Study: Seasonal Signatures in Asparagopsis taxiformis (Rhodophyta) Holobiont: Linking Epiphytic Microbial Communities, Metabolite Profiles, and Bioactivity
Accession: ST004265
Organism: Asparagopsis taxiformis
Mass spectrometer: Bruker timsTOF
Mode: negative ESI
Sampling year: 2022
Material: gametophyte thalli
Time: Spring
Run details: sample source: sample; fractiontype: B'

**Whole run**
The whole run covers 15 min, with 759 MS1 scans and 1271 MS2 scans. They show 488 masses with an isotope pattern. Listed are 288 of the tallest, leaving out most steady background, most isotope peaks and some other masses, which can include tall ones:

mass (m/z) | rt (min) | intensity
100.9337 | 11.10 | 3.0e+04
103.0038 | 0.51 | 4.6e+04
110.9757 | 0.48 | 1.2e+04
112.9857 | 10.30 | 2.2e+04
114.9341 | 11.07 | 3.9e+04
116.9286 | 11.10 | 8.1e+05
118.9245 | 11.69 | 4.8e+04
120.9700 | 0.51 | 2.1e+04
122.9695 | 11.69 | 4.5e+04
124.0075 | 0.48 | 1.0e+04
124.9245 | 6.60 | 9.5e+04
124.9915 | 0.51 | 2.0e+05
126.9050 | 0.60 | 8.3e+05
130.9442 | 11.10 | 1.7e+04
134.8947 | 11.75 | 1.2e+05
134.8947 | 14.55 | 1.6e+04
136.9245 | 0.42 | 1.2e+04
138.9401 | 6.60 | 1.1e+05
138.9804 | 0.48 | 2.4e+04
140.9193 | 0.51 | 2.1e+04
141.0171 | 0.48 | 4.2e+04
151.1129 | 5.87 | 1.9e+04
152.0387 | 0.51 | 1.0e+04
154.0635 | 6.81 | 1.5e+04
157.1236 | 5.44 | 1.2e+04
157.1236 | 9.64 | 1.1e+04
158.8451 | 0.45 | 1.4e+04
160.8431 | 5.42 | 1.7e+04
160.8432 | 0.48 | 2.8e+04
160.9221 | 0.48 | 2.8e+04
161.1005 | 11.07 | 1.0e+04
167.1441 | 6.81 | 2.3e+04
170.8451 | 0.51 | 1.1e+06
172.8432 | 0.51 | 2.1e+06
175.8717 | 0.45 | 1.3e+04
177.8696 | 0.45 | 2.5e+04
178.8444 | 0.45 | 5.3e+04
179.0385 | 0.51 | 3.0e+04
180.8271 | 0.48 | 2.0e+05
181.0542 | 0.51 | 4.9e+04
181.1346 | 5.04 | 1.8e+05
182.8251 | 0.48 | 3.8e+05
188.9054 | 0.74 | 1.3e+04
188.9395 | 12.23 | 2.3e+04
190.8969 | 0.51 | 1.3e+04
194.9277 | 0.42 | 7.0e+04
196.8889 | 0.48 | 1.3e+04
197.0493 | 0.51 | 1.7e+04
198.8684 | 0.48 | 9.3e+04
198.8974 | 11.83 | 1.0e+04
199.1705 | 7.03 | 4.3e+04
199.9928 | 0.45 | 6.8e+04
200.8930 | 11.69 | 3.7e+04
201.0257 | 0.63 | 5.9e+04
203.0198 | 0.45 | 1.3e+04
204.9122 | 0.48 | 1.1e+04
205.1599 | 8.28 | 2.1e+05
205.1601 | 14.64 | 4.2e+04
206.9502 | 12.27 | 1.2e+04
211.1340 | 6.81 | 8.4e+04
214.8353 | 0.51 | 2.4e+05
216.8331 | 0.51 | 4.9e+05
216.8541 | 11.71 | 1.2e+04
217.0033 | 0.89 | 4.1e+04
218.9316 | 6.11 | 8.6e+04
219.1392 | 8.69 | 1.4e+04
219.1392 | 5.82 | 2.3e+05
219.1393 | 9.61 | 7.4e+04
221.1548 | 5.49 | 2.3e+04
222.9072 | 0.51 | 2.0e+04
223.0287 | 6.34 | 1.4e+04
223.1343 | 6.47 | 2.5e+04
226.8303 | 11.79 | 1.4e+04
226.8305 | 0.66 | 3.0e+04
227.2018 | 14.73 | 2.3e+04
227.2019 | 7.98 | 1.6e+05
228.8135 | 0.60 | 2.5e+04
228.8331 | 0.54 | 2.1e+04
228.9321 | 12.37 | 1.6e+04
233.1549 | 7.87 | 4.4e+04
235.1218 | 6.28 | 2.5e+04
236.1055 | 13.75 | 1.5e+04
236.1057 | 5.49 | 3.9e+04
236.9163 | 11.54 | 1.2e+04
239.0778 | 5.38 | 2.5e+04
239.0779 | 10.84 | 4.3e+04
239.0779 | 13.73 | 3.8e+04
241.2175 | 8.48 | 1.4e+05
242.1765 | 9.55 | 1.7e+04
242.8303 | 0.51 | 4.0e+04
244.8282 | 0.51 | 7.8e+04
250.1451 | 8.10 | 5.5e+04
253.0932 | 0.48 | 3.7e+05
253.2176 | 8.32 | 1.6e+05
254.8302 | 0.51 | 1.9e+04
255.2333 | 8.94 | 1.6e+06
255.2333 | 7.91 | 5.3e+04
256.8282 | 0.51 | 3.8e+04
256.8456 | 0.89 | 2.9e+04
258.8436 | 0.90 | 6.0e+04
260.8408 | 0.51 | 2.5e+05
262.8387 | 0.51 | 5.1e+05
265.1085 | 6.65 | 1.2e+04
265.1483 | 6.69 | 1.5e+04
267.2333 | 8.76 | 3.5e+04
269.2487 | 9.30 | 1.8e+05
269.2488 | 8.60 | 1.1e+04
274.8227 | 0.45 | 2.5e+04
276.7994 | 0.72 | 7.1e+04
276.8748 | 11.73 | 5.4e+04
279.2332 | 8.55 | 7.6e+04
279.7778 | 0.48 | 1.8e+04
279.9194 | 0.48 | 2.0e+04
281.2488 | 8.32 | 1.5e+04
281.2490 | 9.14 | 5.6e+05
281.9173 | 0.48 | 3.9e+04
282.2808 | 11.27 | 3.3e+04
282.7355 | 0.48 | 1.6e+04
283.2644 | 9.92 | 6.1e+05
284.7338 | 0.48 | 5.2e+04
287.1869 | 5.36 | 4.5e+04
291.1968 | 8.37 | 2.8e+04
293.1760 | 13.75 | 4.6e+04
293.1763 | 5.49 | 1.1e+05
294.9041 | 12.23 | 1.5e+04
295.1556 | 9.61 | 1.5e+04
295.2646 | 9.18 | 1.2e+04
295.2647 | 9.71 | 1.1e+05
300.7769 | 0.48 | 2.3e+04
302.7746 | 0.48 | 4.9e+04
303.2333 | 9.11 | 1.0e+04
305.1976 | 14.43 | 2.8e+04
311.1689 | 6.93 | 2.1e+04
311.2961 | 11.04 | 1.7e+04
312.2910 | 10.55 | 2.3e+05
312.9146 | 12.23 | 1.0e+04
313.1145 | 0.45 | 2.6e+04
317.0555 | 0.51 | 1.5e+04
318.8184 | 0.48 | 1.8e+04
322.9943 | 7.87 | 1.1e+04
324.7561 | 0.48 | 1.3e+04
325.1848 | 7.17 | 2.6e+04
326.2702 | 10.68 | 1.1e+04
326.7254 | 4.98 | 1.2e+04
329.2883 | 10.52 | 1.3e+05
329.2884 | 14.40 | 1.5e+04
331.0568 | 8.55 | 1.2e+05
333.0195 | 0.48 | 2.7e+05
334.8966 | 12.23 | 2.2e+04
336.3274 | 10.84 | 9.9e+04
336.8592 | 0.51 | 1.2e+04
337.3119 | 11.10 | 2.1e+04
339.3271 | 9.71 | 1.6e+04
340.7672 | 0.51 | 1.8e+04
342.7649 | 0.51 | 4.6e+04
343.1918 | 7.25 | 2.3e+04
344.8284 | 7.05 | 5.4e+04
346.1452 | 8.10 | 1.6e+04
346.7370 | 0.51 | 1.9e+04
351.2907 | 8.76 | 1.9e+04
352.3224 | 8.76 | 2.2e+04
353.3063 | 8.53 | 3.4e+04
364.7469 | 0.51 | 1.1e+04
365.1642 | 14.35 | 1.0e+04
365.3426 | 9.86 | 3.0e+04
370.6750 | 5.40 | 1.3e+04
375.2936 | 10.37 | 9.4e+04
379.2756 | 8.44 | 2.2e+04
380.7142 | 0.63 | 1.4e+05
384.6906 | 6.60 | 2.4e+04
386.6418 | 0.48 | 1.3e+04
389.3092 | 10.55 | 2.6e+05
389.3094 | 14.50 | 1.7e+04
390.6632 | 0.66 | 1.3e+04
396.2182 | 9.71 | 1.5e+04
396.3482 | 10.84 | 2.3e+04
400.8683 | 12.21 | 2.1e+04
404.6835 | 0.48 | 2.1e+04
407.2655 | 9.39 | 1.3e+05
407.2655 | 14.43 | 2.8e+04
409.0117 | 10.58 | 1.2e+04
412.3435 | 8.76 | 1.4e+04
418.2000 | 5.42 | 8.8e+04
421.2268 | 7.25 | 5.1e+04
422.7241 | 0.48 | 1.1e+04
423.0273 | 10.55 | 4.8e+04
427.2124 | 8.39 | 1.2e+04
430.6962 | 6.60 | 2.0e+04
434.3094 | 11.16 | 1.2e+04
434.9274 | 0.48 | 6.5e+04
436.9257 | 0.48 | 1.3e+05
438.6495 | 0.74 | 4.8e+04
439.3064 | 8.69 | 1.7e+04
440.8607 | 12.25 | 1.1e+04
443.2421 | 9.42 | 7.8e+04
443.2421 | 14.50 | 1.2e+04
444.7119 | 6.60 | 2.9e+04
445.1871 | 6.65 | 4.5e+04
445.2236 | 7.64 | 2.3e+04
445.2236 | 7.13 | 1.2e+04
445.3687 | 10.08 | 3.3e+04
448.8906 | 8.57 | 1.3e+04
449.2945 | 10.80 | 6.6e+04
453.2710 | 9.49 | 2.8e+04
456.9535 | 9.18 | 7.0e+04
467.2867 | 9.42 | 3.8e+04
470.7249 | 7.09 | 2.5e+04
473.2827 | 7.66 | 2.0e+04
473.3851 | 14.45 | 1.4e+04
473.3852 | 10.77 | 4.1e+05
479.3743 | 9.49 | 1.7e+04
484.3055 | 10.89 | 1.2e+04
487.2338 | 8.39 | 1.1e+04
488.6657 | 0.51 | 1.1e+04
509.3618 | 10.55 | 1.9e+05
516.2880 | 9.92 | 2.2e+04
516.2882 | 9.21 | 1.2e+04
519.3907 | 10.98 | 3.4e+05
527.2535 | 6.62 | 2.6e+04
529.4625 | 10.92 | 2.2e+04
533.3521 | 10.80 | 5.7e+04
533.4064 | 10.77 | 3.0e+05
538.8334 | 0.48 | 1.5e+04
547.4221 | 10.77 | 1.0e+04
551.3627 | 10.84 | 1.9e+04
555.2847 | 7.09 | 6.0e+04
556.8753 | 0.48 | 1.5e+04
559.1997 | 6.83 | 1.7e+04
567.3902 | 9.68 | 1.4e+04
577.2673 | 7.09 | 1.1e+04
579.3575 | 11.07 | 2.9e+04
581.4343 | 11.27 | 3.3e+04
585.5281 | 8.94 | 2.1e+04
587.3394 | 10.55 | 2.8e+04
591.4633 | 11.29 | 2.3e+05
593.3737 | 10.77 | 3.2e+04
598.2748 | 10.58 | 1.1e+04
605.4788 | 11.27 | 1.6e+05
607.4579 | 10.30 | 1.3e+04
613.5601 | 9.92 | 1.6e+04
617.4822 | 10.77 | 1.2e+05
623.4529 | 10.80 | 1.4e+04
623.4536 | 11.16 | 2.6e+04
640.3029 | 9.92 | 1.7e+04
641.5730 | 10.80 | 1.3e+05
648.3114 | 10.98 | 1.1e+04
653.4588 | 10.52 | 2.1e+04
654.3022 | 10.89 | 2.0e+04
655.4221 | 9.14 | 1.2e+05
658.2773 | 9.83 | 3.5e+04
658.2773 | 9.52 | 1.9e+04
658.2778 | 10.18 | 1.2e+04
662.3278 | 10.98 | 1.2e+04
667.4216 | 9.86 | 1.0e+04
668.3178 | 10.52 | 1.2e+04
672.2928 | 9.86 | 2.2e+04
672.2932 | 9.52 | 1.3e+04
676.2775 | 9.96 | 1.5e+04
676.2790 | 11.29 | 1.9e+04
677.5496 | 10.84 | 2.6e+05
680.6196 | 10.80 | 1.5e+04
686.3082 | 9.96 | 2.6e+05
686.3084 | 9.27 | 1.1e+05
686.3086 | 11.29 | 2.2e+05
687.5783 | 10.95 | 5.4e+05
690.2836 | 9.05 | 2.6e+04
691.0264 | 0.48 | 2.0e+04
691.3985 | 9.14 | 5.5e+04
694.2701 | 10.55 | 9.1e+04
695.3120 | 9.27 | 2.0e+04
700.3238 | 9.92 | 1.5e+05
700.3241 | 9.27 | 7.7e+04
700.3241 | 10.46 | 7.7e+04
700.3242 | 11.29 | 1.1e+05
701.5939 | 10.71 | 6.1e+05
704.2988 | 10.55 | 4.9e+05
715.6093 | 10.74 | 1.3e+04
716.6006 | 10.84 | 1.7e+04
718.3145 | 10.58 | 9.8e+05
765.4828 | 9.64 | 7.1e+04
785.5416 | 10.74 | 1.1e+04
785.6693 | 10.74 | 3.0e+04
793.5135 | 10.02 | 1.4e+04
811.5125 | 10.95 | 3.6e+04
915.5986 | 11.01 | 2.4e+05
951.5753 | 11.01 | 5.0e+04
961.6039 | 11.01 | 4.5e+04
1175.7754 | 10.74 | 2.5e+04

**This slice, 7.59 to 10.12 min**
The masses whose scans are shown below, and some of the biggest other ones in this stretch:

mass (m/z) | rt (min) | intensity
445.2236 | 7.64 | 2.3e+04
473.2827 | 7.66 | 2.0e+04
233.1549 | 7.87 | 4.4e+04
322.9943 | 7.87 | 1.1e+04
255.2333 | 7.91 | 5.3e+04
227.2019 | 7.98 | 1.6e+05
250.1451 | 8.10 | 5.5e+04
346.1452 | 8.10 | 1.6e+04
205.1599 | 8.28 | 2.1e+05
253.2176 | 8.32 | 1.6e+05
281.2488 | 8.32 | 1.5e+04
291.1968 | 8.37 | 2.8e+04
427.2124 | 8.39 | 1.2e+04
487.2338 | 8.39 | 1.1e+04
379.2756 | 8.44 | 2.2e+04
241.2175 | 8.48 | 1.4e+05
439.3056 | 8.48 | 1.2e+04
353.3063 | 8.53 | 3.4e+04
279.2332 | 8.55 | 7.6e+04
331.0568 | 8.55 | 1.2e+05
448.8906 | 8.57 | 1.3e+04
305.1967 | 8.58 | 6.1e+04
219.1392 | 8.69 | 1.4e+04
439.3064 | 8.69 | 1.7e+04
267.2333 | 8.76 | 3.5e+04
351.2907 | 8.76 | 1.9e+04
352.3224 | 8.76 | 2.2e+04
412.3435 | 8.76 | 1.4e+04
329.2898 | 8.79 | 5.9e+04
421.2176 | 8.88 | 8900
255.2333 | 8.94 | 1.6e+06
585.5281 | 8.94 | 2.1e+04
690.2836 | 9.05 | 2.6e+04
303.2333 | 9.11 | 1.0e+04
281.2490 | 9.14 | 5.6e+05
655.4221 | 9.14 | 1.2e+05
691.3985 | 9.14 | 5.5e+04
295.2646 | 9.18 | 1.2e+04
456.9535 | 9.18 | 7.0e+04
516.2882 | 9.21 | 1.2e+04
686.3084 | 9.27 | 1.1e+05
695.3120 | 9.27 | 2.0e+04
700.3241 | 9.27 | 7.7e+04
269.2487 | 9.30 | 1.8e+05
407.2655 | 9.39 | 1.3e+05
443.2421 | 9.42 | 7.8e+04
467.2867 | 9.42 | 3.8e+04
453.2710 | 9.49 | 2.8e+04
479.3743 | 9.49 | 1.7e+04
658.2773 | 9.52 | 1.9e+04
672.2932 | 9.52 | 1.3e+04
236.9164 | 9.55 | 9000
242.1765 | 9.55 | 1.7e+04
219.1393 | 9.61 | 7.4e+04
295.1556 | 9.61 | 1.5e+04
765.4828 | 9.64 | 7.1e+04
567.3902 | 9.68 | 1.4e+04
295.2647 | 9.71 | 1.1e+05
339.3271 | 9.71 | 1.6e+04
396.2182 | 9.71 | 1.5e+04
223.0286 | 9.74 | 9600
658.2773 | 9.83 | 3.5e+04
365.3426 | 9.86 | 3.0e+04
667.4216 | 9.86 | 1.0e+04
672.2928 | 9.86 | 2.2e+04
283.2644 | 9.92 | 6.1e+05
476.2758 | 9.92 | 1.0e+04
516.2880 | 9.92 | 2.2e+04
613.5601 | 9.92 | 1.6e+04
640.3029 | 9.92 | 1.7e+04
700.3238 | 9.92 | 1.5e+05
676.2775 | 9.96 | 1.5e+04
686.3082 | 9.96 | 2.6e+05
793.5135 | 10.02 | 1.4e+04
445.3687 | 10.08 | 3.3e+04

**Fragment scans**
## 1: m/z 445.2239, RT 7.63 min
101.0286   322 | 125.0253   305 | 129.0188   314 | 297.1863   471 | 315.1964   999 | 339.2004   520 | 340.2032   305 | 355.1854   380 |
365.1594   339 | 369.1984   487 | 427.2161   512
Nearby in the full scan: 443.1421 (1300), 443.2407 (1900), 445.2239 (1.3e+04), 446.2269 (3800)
Composition C25H33O7-; not identified further. (p = 0.93).
Peak assignments: 365.1594 C19H25O7- (C6H8 lost); 340.2032 C22H28O3-•; 315.1964 C20H27O3-; 297.1863 C20H25O2-; 129.0188 C5H5O4-; 125.0253 C6H5O3-

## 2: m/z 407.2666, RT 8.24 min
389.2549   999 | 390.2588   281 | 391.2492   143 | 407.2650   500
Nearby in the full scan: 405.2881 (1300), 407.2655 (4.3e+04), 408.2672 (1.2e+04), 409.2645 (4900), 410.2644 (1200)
Ion formula probably C20H39O8-. This scan alone may not settle the call. (p = 0.80).
Peak assignments: 407.2650 C20H39O8- (precursor); 389.2549 C20H37O7- (H2O lost)

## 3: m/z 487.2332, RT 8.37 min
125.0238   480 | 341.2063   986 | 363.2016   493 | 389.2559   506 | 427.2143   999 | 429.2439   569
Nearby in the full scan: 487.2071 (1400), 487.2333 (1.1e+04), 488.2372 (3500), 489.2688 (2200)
Composition C27H35O8-; not identified further. This scan alone may not settle the call. Some main peaks are unassigned, so the spectrum may be mixed.

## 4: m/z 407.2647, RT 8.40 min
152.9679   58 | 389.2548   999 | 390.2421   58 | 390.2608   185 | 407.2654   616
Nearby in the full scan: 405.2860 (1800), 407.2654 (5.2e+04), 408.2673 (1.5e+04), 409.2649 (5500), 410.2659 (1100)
Ion formula probably C20H39O8-. This scan alone may not settle the call. (p = 0.80).
Peak assignments: 407.2654 C20H39O8- (precursor); 389.2548 C20H37O7- (H2O lost)

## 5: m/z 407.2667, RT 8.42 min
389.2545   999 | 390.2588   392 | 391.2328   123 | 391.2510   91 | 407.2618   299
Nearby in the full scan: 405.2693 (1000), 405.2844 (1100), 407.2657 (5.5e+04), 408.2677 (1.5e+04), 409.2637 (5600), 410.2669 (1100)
Ion formula probably C20H39O8-. This scan alone may not settle the call. (p = 0.80).
Peak assignments: 407.2618 C20H39O8- (precursor); 391.2328 C19H35O8- (CH4 lost); 389.2545 C20H37O7- (H2O lost)

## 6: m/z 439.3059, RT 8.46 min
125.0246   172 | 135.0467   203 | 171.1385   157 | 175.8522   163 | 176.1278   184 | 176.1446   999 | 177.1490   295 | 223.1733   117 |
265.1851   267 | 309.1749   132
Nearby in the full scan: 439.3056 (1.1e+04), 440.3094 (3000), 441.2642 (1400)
Composition C25H43O6-; not identified further. This scan alone may not settle the call. Some main peaks are unassigned, so the spectrum may be mixed.

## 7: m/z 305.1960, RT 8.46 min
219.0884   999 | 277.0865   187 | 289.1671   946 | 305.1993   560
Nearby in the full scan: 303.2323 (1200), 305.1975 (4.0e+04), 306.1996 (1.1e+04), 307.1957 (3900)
Ion formula probably C15H29O6-. This scan alone may not settle the call.

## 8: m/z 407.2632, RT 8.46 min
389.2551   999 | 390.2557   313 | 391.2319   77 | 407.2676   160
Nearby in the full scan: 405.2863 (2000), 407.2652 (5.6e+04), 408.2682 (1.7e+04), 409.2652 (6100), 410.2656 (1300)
Ion formula probably C24H39O3S-. This scan alone may not settle the call.

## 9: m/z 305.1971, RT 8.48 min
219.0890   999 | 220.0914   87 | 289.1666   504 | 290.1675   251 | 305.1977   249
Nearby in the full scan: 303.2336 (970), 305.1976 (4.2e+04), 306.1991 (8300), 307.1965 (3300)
Ion formula probably C15H29O6-. This scan alone may not settle the call.

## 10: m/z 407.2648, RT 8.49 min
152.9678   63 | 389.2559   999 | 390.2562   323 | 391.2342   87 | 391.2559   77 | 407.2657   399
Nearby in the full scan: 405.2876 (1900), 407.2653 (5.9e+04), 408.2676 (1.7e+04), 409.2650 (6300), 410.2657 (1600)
Ion formula probably C20H39O8-. This scan alone may not settle the call. (p = 0.80).
Peak assignments: 407.2657 C20H39O8- (precursor); 391.2342 C19H35O8- (CH4 lost); 389.2559 C20H37O7- (H2O lost)

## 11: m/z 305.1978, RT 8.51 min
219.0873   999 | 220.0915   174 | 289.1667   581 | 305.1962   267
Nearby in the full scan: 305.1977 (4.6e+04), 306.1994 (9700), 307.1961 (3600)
Ion formula probably C15H29O6-. This scan alone may not settle the call. (p = 0.79).
Peak assignments: 305.1962 C15H29O6- (precursor); 289.1667 C14H25O6- (CH4 lost); 219.0873 C9H15O6- (C6H14 lost)

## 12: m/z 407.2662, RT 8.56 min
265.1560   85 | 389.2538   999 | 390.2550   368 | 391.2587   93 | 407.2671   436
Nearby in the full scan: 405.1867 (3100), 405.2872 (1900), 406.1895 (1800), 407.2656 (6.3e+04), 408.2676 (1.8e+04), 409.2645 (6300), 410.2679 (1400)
Ion formula probably C20H39O8-. This scan alone may not settle the call. (p = 0.79).
Peak assignments: 407.2671 C20H39O8- (precursor); 389.2538 C20H37O7- (H2O lost)

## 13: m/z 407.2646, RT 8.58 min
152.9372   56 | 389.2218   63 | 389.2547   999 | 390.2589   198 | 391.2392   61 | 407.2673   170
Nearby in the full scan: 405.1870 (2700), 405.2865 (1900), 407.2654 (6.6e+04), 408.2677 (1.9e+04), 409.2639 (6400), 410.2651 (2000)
Ion formula probably C24H39O3S-. This scan alone may not settle the call.

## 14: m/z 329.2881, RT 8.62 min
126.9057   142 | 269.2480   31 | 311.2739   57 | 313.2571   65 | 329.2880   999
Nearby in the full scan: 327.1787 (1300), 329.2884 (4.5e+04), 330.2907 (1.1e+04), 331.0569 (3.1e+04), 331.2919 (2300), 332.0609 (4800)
Ion formula probably C20H41OS-. This scan alone may not settle the call.

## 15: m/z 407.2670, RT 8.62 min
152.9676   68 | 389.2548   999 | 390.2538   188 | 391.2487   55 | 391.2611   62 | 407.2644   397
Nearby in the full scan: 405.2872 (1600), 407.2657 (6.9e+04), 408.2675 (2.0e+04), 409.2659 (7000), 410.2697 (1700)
Ion formula probably C20H39O8-. This scan alone may not settle the call. (p = 0.78).
Peak assignments: 407.2644 C20H39O8- (precursor); 389.2548 C20H37O7- (H2O lost)

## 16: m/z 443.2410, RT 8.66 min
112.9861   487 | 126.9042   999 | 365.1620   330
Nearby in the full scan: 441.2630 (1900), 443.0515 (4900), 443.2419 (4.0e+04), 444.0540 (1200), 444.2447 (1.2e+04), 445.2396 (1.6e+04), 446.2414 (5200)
This mass peaks at the same time as that of scan 2, and the two masses fit one molecule, C20H40O8, as [M-H]- there and [M+Cl]- here. From this scan alone: Ion formula probably C24H34F3O4-. Another ion of the same compound would help confirm this. Some main peaks are unassigned, so the spectrum may be mixed.

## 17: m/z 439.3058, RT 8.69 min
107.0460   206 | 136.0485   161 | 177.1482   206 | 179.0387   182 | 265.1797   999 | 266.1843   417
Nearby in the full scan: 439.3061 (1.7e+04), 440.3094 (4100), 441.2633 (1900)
Ion formula probably C25H43O6-. This scan alone may not settle the call.

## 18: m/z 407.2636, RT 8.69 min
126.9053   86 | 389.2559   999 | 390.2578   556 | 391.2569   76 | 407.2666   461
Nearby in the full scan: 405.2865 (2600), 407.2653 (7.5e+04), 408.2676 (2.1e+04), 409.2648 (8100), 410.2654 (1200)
Ion formula probably C20H39O8-. This scan alone may not settle the call. (p = 0.78).
Peak assignments: 407.2666 C20H39O8- (precursor); 389.2559 C20H37O7- (H2O lost)

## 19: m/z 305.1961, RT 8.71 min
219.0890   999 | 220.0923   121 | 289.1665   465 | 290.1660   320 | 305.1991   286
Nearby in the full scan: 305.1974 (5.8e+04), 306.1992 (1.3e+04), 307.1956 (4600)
Ion formula probably C15H29O6-. This scan alone may not settle the call.

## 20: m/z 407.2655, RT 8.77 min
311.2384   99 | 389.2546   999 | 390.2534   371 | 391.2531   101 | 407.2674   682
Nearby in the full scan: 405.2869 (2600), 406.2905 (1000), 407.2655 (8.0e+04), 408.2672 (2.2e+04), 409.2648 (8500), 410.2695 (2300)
Ion formula probably C20H39O8-. This scan alone may not settle the call. (p = 0.82).
Peak assignments: 407.2674 C20H39O8- (precursor); 389.2546 C20H37O7- (H2O lost)

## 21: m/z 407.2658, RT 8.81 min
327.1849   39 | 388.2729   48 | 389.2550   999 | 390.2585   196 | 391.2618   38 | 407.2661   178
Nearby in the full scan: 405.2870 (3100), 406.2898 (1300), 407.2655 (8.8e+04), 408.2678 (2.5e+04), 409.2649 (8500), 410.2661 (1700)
Ion formula probably C20H39O8-. This scan alone may not settle the call. (p = 0.82).
Peak assignments: 407.2661 C20H39O8- (precursor); 389.2550 C20H37O7- (H2O lost)

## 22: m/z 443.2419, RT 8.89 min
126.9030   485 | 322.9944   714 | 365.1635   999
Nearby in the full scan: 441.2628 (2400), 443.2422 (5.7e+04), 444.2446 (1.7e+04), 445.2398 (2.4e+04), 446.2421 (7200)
This mass peaks at the same time as that of scan 2, and together they fit one molecule, C20H40O8, as [M-H]- there and [M+Cl]- here. The ion is then C20H40ClO8-.

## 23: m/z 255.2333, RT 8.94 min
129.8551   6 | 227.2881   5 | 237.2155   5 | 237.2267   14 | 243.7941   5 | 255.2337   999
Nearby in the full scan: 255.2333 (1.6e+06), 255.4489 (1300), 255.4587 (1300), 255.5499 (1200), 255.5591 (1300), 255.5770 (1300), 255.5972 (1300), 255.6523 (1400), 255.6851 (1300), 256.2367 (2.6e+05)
Ion formula probably C16H31O2-.

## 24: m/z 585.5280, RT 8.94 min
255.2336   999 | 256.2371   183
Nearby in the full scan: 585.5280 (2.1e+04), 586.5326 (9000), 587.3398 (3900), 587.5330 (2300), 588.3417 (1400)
Candidate ion formulas, none certain: C39H69O3- 0.40.

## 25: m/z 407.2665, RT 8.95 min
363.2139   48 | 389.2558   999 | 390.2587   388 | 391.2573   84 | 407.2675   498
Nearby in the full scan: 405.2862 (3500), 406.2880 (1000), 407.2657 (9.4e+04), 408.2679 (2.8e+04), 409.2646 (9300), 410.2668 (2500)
Composition C20H39O8-; not identified further. This scan alone may not settle the call. (p = 0.91).
Peak assignments: 407.2675 C20H39O8- (precursor); 389.2558 C20H37O7- (H2O lost)

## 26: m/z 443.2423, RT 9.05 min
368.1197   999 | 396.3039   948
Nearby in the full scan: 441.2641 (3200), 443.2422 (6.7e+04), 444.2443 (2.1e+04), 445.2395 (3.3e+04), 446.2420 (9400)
This mass peaks at the same time as that of scan 2, and together they fit one molecule, C20H40O8, as [M-H]- there and [M+Cl]- here. From this scan alone: Composition C26H35O6-; not identified further. This scan alone may not settle the call. Some main peaks are unassigned, so the spectrum may be mixed.

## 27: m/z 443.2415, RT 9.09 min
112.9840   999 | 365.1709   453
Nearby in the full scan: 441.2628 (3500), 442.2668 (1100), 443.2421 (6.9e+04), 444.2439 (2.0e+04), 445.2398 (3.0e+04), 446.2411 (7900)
This mass peaks at the same time as that of scan 2, and the two masses fit one molecule, C20H40O8, as [M-H]- there and [M+Cl]- here. The ion is then C20H40ClO8-.

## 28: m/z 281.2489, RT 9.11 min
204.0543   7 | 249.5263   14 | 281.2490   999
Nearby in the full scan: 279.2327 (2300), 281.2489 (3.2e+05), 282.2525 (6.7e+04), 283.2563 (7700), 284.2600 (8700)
Composition C18H33O2-; not identified further. This scan alone may not settle the call.

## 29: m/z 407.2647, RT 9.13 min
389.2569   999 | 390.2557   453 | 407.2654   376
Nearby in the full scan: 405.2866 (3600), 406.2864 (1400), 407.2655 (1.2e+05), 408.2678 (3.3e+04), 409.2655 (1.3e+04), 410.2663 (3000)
Composition C20H39O8-; not identified further. This scan alone may not settle the call.

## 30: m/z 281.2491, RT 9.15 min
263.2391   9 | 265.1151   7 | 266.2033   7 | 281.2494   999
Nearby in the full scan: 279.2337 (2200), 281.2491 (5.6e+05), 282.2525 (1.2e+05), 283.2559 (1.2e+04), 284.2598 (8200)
Tentatively the lipid FA 18:1 (C18H34O2, [M-H]-).

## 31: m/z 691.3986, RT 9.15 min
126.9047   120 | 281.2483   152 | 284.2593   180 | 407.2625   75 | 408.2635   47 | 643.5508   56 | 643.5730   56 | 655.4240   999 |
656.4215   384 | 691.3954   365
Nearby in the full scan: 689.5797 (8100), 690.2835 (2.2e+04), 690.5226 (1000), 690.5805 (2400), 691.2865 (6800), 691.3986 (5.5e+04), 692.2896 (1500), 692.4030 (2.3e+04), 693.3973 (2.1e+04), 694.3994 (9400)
Tentatively CC(C)(C)c1cc(CCC(=O)OCC(CO)(CO)COC(=O)CCc2cc(C(C)(C)C)c(O)c(C(C)(C)C)c2)cc(C(C)(C)C)c1O (C39H60O8, [M+Cl]-). Another ion of the same compound would help confirm this. (p = 0.66).
Peak assignments: 691.3954 C39H60ClO8- (precursor); 655.4240 C39H59O8- (HCl lost); 281.2483 C18H33O2-

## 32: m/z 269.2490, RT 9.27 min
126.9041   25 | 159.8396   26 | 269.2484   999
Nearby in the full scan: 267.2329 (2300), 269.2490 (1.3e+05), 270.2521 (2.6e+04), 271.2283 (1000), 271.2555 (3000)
Composition C17H33O2-; not identified further. This scan alone may not settle the call.

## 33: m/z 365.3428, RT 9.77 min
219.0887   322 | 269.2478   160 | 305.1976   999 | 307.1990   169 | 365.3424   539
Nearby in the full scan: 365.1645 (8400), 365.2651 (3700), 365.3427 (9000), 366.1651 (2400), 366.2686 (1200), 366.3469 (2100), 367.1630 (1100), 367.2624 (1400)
Composition C24H45O2-; not identified further. Some main peaks are unassigned, so the spectrum may be mixed. The spectrum may be mixed.

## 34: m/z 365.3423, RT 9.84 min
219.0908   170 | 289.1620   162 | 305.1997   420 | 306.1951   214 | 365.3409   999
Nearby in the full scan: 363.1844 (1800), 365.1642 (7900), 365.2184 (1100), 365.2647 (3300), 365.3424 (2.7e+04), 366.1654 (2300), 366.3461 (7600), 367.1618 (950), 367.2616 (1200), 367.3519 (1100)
Ion formula probably C24H45O2-.

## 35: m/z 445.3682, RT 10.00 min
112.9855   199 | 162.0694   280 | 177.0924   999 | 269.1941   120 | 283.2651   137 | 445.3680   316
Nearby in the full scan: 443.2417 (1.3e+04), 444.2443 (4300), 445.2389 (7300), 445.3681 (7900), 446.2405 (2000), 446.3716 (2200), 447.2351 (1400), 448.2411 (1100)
[M-H]- of C29H50O3; probably Tocopherylquinone, CC1=C(C)C(=O)C(CCC(C)(O)CCCC(C)CCCC(C)CCCC(C)C)=C(C)C1=O or a near isomer. (p = 0.70).
Peak assignments: 445.3680 C29H49O3- (precursor); 283.2651 C18H35O2-; 177.0924 C11H13O2-; 162.0694 C10H10O2-•

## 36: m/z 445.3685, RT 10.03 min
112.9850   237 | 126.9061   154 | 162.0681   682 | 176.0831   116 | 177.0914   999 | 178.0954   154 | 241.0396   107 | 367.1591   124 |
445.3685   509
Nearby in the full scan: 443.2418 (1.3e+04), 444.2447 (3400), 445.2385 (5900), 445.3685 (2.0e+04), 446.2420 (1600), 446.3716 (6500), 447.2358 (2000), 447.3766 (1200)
Tentatively Tocopherylquinone, CC1=C(C)C(=O)C(CCC(C)(O)CCCC(C)CCCC(C)CCCC(C)C)=C(C)C1=O or a related isomer (C29H50O3, [M-H]-). This scan alone may not settle the call. (p = 0.51).
Peak assignments: 445.3685 C29H49O3- (precursor); 177.0914 C11H13O2-; 162.0681 C10H10O2-•

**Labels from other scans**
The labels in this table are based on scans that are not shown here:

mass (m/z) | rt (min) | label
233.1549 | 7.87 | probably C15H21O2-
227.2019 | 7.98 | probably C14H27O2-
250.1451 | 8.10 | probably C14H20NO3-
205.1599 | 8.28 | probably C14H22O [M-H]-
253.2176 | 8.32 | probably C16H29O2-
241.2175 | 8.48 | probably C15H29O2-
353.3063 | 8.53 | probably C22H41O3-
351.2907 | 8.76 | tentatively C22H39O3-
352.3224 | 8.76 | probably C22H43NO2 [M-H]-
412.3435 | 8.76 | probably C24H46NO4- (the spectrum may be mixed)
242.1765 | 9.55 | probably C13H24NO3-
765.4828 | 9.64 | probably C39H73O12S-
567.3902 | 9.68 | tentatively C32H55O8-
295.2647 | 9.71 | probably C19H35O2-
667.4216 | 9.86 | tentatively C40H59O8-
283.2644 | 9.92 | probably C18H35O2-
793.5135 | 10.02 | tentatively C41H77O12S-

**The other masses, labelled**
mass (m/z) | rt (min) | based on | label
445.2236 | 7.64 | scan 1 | C25H33O7-
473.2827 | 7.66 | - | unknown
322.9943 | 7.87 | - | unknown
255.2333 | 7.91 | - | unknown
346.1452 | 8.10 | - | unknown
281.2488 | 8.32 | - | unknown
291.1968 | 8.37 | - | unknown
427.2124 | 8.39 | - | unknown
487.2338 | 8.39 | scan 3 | probably C27H35O8- (the spectrum may be mixed)
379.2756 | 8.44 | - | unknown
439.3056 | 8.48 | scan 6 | probably C25H43O6- (the spectrum may be mixed)
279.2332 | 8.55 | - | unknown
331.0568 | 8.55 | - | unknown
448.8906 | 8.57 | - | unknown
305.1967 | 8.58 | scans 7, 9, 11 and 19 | tentatively C15H29O6-
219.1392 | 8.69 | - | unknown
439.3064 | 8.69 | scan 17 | tentatively C25H43O6-
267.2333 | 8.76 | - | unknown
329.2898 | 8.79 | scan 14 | tentatively C20H41OS-
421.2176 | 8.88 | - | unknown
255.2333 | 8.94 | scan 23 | tentatively C16H31O2-
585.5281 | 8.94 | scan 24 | unknown
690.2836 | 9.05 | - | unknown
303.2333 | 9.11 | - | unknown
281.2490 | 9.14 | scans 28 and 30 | tentatively FA 18:1, C18H34O2 [M-H]-
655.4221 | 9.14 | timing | probably [M-H]- of the molecule that gives 691.3985 (C39H60O8), usually a lab contaminant
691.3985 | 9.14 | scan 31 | tentatively CC(C)(C)c1cc(CCC(=O)OCC(CO)(CO)COC(=O)CCc2cc(C(C)(C)C)c(O)c(C(C)(C)C)c2)cc(C(C)(C)C)c1O, C39H60O8 [M+Cl]-, usually a lab contaminant
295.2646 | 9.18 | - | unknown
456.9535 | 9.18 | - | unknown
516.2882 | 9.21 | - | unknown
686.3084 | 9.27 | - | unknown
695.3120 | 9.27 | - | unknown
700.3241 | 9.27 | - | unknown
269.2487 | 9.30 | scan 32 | probably C17H33O2-
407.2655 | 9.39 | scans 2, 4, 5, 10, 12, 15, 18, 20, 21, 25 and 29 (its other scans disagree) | tentatively C20H39O8-, which with 453.2710 fits [M-H]- of C20H40O8
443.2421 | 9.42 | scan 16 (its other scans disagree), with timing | tentatively C24H34F3O4- (the spectrum may be mixed), though it may just be [M+Cl]- of the molecule that gives 407.2655 (tentatively C20H40O8)
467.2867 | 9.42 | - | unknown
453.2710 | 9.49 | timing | probably [M+HCOO]- of the molecule that gives 407.2655 (tentatively C20H40O8)
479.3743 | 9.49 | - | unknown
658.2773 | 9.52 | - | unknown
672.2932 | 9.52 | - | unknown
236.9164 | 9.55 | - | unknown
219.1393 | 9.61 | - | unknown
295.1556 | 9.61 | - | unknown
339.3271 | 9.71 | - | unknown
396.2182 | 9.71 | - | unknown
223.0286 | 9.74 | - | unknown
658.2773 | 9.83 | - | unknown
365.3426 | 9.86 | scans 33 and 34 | probably C24H45O2- (the spectrum may be mixed)
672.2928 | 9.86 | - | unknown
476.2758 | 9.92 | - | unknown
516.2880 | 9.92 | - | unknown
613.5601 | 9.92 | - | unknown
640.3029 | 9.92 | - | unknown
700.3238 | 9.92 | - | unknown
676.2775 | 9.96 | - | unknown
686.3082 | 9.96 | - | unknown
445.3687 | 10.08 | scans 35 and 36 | likely Tocopherylquinone or an isomer, C29H50O3 [M-H]-

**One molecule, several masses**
- At 9.14 min, 2 masses probably come from one molecule, tentatively CC(C)(C)c1cc(CCC(=O)OCC(CO)(CO)COC(=O)CCc2cc(C(C)(C)C)c(O)c(C(C)(C)C)c2)cc(C(C)(C)C)c1O (C39H60O8), usually a lab contaminant: 691.3985 [M+Cl]- and 655.4221 [M-H]-.
- At 9.39 min, 2 masses probably come from one molecule, C20H40O8: 407.2655 [M-H]- and 453.2710 [M+HCOO]-.